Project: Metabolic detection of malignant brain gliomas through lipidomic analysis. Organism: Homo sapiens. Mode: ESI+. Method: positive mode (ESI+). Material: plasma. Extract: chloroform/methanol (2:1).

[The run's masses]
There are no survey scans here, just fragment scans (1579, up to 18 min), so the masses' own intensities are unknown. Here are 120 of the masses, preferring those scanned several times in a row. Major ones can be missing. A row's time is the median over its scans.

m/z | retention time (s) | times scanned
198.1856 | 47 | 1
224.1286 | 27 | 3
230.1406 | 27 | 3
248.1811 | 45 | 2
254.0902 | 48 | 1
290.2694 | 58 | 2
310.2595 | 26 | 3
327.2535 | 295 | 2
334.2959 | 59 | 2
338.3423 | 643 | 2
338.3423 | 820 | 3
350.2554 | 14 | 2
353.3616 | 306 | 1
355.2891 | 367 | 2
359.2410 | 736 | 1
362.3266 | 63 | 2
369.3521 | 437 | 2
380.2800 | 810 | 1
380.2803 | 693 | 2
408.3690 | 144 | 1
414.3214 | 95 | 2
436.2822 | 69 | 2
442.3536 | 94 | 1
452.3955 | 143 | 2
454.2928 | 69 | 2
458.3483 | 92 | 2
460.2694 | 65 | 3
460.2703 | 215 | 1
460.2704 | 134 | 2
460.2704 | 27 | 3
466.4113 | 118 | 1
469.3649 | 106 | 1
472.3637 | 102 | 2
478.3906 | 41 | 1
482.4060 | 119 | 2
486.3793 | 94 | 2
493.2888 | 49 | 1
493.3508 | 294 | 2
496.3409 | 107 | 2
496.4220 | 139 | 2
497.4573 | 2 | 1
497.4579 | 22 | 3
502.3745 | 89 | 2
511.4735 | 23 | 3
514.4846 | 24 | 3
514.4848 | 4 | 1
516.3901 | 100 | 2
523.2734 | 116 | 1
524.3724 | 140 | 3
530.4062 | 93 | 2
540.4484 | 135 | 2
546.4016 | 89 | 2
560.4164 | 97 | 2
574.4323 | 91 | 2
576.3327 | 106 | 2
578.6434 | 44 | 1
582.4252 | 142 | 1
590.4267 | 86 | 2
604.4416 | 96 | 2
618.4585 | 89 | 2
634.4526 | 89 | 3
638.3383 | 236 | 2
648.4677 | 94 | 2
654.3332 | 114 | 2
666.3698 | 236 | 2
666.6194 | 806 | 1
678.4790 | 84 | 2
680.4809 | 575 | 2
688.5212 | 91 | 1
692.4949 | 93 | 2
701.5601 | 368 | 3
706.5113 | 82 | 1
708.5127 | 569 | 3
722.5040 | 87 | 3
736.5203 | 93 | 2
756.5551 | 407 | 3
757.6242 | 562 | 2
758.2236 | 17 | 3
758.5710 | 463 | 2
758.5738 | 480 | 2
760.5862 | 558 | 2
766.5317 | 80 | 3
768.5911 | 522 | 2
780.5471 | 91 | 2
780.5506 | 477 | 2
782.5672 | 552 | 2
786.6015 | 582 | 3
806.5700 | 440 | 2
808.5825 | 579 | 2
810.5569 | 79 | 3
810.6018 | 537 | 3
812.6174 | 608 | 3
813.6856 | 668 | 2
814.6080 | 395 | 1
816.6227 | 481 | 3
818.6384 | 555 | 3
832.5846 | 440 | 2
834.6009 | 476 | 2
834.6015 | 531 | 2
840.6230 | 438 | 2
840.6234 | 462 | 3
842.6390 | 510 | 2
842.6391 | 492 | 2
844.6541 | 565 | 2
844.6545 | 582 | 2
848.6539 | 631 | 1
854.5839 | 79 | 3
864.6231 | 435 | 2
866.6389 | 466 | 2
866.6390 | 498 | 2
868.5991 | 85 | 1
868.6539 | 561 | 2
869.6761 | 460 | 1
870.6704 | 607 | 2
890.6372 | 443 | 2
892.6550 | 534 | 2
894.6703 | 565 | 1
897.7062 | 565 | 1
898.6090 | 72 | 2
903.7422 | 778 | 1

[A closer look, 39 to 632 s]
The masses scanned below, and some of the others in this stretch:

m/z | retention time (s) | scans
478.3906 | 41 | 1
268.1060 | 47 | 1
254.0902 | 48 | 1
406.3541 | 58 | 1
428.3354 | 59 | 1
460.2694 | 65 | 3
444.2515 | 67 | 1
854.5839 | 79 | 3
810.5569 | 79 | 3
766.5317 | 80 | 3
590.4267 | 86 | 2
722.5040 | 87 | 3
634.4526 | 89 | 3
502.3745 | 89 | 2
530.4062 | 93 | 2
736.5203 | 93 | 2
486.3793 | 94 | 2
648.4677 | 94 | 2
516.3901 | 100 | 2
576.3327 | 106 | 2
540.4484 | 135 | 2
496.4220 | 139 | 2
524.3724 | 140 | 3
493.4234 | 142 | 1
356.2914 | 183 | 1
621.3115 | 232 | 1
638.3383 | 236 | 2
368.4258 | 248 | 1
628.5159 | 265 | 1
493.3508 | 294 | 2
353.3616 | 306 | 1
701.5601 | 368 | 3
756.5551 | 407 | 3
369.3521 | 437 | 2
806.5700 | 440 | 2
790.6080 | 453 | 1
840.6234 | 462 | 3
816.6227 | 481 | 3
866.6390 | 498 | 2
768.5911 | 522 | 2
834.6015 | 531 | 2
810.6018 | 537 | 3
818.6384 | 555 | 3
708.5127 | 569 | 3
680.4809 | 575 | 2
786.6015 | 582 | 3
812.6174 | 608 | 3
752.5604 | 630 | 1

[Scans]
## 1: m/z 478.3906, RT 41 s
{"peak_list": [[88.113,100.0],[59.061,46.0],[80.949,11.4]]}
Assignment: Low-mass fragments fit 88.113 C5H14N+, 59.061 C2H7N2+.

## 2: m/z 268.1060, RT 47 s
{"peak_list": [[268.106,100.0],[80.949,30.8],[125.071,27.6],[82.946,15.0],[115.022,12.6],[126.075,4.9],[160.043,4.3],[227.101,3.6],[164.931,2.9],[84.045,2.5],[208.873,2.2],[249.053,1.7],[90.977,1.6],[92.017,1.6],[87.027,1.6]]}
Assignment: Composition C13H15N3NaO2+; not identified further. Another ion of the same compound would help confirm this.

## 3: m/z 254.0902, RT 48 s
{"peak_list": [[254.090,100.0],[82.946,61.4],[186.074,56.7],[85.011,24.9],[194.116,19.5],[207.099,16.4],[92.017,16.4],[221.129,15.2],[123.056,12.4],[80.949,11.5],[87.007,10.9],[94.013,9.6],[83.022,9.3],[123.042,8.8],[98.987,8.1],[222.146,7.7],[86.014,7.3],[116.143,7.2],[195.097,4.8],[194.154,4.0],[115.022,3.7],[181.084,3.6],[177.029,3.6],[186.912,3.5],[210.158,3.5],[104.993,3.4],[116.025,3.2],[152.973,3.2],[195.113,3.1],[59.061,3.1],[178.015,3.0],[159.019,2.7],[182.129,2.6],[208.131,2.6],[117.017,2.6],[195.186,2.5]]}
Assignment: Tentative composition C12H13N3NaO2+. Another ion of the same compound would help confirm this. Some main peaks are unassigned, so the spectrum may be mixed.

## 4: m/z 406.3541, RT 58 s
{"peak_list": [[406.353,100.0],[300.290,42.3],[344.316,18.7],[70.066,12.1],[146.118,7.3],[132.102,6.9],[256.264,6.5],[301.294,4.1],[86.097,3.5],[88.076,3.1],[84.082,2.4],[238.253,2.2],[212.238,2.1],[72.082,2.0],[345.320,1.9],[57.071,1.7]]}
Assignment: Tentatively CCCCCCCCCCCCN(CCOCCO)CCOCCOCCO or a related isomer (C22H47NO5, [M+H]+). Class: Organonitrogen compounds.
Peak assignments:
- 57.071 C4H9+
- 70.066 C4H8N+
- 72.082 C4H10N+
- 84.082 C5H10N+
- 86.097 C5H12N+
- 88.076 C4H10NO+
- 132.102 C6H14NO2+
- 146.118 C7H16NO2+
- 212.238 C14H30N+
- 300.290 C18H38NO2+
- 406.353 precursor

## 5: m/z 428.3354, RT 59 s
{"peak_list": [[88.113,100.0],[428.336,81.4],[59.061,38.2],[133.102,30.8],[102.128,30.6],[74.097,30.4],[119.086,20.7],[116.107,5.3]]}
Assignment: Elutes with scan 4, and the two masses fit one molecule, C22H47NO5, as [M+H]+ there and [M+Na]+ here. Tentatively CCCCCCCCCCCCN(CCOCCO)CCOCCOCCO or a related isomer (C22H47NO5, [M+Na]+). Another ion of the same compound would help confirm this.
Peak assignments:
- 74.097 C4H12N+
- 88.113 C5H14N+
- 102.128 C6H16N+
- 116.107 C6H14NO+
- 119.086 C9H11+
- 133.102 C10H13+
- 428.336 precursor

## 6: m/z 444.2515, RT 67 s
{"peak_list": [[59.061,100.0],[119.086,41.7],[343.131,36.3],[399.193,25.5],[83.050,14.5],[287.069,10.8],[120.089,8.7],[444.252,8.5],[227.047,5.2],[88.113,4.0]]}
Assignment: Low-mass fragments fit 119.086 C9H11+, 83.050 C5H7O+, 59.061 C2H7N2+.

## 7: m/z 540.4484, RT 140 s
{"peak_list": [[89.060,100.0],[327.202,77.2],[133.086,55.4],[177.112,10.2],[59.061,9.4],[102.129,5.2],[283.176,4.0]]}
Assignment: Tentatively CCCCCCCCCCCCCCOCCOCCOCCOCCOCCOCCOCCO or a related isomer (C28H58O8, [M+NH4]+). Class: Organooxygen compounds.
Peak assignments:
- 283.176 C12H27O7+
- 327.202 C14H31O8+

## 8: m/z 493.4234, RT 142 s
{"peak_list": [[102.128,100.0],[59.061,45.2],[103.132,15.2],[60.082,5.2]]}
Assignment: Low-mass fragments fit 102.128 C6H16N+, 60.082 C3H10N+, 59.061 C2H7N2+.

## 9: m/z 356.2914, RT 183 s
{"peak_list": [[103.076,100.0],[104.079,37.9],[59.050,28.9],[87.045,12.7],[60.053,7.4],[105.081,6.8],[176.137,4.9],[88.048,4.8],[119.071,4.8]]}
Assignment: Low-mass fragments fit 103.076 C5H11O2+, 87.045 C4H7O2+.

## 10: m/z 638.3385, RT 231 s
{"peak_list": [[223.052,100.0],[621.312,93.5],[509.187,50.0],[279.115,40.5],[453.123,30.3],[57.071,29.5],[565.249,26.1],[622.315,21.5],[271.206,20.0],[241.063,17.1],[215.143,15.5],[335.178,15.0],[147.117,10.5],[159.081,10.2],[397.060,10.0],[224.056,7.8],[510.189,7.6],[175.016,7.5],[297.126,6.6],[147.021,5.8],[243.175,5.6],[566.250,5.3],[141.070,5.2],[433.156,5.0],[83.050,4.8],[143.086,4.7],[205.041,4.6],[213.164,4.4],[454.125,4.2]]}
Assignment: [M+NH4]+ of C33H50O7P2; best candidate, uncertain: CC(C)(C)c1ccc(OP2OCC3(CO2)COP(=O)(Oc2ccc(C(C)(C)C)cc2C(C)(C)C)OC3)c(C(C)(C)C)c1.
Possible structures for C33H50O7P2 [M+NH4]+ (probability):
- 0.55 CC(C)(C)c1ccc(OP2OCC3(CO2)COP(=O)(Oc2ccc(C(C)(C)C)cc2C(C)(C)C)OC3)c(C(C)(C)C)c1
- 0.45 not listed
Peak assignments:
- 57.071 C4H9+
- 83.050 C5H7O+
- 141.070 C11H9+
- 143.086 C11H11+
- 147.021 C5H8O3P+
- 147.117 C11H15+
- 159.081 C11H11O+
- 175.016 C6H8O4P+
- 205.041 C4H15O5P2+
- 213.164 C16H21+
- 215.143 C15H19O+
- 223.052 C11H12O3P+
- 241.063 C11H14O4P+
- 297.126 C15H22O4P+
- 335.178 C19H28O3P+
- 433.156 C19H31O7P2+
- 509.187 C25H35O7P2+
- 565.249 C29H43O7P2+ (loss of C4H11N)
- 621.312 C33H51O7P2+ (loss of NH3)

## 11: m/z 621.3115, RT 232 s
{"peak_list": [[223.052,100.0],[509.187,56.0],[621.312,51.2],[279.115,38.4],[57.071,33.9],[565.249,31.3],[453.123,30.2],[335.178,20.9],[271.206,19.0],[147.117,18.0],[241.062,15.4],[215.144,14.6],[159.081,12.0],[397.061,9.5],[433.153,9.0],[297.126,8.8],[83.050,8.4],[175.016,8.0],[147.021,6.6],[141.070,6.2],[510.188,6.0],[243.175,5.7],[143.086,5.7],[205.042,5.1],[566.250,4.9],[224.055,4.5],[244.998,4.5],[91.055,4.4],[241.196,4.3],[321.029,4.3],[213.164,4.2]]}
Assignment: Elutes with scan 10, and together they fit one molecule, C33H50O7P2, as [M+NH4]+ there and [M+H]+ here. That would make the ion C33H51O7P2+.
Peak assignments:
- 57.071 C4H9+
- 83.050 C5H7O+
- 91.055 C7H7+
- 141.070 C11H9+
- 143.086 C11H11+
- 147.021 C5H8O3P+
- 147.117 C11H15+
- 159.081 C11H11O+
- 175.016 C6H8O4P+
- 213.164 C16H21+
- 215.144 C15H19O+
- 223.052 C11H12O3P+
- 243.175 C17H23O+
- 279.115 C15H20O3P+
- 297.126 C15H22O4P+
- 335.178 C19H28O3P+
- 509.187 C25H35O7P2+
- 621.312 precursor

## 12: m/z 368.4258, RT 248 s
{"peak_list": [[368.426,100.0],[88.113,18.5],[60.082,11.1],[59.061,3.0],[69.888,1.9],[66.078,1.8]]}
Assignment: Composition C25H54N+; not identified further. Class: Organonitrogen compounds.
Possible structures (probability):
- 0.09 docosyl(trimethyl)azanium, CCCCCCCCCCCCCCCCCCCCCC[N+](C)(C)C as [M]+
- 0.06 N-ethyl-N-propylicosan-2-amine, CCCCCCCCCCCCCCCCCCC(C)N(CC)CCC as [M+H]+
- 0.03 docosan-6-yl(trimethyl)azanium, CCCCCCCCCCCCCCCCC(CCCCC)[N+](C)(C)C as [M]+
- 0.82 not listed
Peak assignments:
- 60.082 C3H10N+
- 88.113 C5H14N+
- 368.426 precursor

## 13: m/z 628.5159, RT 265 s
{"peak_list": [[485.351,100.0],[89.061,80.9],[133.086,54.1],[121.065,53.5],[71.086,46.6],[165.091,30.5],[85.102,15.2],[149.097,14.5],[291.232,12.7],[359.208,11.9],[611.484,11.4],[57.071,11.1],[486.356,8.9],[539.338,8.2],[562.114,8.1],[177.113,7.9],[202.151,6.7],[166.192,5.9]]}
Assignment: Likely formula C36H66O7 ([M+NH4]+, ion C36H70NO7+).
Possible structures for C36H66O7 [M+NH4]+ (probability):
- 0.09 CCCCCCCCCOCCOCCOCCOCCOCCOCCOc1ccc(CCCCCCCCC)cc1 (in silico)
- 0.07 CCCCCCCCCCCCCCCCCCc1ccc(OCCOCCOCCOCCOCCOCCO)cc1
- 0.84 not listed
Peak assignments:
- 57.071 C4H9+
- 71.086 C5H11+
- 85.102 C6H13+
- 121.065 C8H9O+
- 149.097 C10H13O+
- 165.091 C10H13O2+
- 359.208 C18H31O7+
- 485.351 C27H49O7+

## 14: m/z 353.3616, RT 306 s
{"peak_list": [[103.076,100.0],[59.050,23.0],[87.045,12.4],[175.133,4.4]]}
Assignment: Tentative composition C23H46NO+. What was isolated is the M+1 isotope of that ion.

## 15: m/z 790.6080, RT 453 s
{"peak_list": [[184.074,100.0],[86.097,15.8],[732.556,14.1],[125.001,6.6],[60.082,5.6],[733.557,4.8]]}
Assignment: Low-mass fragments fit 86.097 C5H12N+, 60.082 C3H10N+.

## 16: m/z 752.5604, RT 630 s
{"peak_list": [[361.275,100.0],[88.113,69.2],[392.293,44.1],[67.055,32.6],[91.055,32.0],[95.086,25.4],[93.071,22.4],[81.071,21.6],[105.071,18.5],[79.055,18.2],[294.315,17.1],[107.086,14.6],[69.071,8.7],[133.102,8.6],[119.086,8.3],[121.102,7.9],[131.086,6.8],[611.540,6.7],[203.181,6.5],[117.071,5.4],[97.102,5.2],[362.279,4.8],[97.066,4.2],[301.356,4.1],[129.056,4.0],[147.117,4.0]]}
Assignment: Likely formula C43H78NO7P ([M+H]+, ion C43H79NO7P+). Class: Glycerophospholipids.
Peak assignments:
- 67.055 C5H7+
- 69.071 C5H9+
- 79.055 C6H7+
- 81.071 C6H9+
- 88.113 C5H14N+
- 91.055 C7H7+
- 93.071 C7H9+
- 95.086 C7H11+
- 97.066 C6H9O+
- 97.102 C7H13+
- 105.071 C8H9+
- 107.086 C8H11+
- 117.071 C9H9+
- 119.086 C9H11+
- 121.102 C9H13+
- 129.056 C6H9O3+
- 131.086 C10H11+
- 133.102 C10H13+
- 147.117 C11H15+
- 203.181 C15H23+
- 361.275 C23H37O3+

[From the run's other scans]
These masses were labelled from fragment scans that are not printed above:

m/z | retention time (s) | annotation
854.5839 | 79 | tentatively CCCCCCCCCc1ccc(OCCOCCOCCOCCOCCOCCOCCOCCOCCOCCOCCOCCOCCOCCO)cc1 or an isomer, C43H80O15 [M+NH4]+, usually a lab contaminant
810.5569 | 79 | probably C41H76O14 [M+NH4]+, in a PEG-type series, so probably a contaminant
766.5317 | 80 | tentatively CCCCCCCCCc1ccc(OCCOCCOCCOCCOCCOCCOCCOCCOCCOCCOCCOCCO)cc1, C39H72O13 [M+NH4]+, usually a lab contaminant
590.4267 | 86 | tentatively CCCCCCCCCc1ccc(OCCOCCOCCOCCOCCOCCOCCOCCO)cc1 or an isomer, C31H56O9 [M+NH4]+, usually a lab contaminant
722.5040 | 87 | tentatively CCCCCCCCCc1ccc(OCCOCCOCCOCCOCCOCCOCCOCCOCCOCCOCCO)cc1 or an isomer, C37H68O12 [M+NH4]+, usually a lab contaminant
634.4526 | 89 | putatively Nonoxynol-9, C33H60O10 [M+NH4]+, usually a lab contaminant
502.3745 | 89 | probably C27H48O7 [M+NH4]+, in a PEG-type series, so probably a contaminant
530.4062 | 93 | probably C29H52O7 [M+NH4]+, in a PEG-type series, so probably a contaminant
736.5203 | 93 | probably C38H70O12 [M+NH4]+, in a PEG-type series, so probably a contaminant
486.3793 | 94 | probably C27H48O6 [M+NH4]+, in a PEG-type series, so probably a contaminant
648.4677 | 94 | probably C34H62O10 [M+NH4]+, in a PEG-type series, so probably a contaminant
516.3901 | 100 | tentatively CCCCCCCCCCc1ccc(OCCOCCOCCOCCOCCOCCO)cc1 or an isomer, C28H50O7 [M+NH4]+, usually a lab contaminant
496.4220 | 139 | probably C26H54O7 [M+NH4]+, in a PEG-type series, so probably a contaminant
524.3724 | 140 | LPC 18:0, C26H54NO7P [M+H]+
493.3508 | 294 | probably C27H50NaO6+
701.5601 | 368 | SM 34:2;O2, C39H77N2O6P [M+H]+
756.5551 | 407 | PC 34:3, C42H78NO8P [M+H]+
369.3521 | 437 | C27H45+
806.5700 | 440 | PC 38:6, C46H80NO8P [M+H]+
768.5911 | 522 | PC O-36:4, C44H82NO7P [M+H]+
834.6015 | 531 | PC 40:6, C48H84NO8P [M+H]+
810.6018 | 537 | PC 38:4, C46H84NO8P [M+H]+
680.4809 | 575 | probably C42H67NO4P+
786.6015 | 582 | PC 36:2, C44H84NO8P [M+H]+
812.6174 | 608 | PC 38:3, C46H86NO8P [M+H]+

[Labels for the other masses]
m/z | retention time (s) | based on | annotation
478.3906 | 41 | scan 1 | unassigned
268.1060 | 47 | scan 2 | probably C13H15N3NaO2+
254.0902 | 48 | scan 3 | tentatively C12H13N3NaO2+ (the spectrum may be mixed)
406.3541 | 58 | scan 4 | tentatively CCCCCCCCCCCCN(CCOCCO)CCOCCOCCO or an isomer, C22H47NO5 [M+H]+, usually a lab contaminant
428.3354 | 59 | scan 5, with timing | probably [M+Na]+ of the molecule that gives 406.3541 (tentatively CCCCCCCCCCCCN(CCOCCO)CCOCCOCCO or an isomer), usually a lab contaminant
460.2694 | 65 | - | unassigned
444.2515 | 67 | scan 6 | unassigned
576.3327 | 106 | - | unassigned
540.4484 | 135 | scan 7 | tentatively CCCCCCCCCCCCCCOCCOCCOCCOCCOCCOCCOCCO or an isomer, C28H58O8 [M+NH4]+, usually a lab contaminant
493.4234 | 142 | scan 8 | unassigned
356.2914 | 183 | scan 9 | unassigned
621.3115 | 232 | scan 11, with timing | probably [M+H]+ of the molecule that gives 638.3383 (C33H50O7P2), usually a lab contaminant
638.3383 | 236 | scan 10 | tentatively CC(C)(C)c1ccc(OP2OCC3(CO2)COP(=O)(Oc2ccc(C(C)(C)C)cc2C(C)(C)C)OC3)c(C(C)(C)C)c1, C33H50O7P2 [M+NH4]+, usually a lab contaminant
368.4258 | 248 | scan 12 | C25H54N+
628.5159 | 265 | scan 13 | probably C36H66O7 [M+NH4]+
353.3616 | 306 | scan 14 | perhaps an isotope peak of C23H46NO+
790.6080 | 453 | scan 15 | unassigned
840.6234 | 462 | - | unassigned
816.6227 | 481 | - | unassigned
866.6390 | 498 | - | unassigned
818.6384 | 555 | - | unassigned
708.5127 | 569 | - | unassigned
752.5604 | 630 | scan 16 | probably C43H78NO7P [M+H]+

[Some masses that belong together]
- At 58 s, 2 masses probably come from one molecule, tentatively CCCCCCCCCCCCN(CCOCCO)CCOCCOCCO or an isomer (C22H47NO5), usually a lab contaminant: 406.3541 [M+H]+ and 428.3354 [M+Na]+.
- At 236 s, 2 masses probably come from one molecule, tentatively CC(C)(C)c1ccc(OP2OCC3(CO2)COP(=O)(Oc2ccc(C(C)(C)C)cc2C(C)(C)C)OC3)c(C(C)(C)C)c1 (C33H50O7P2), usually a lab contaminant: 638.3383 [M+NH4]+ and 621.3115 [M+H]+.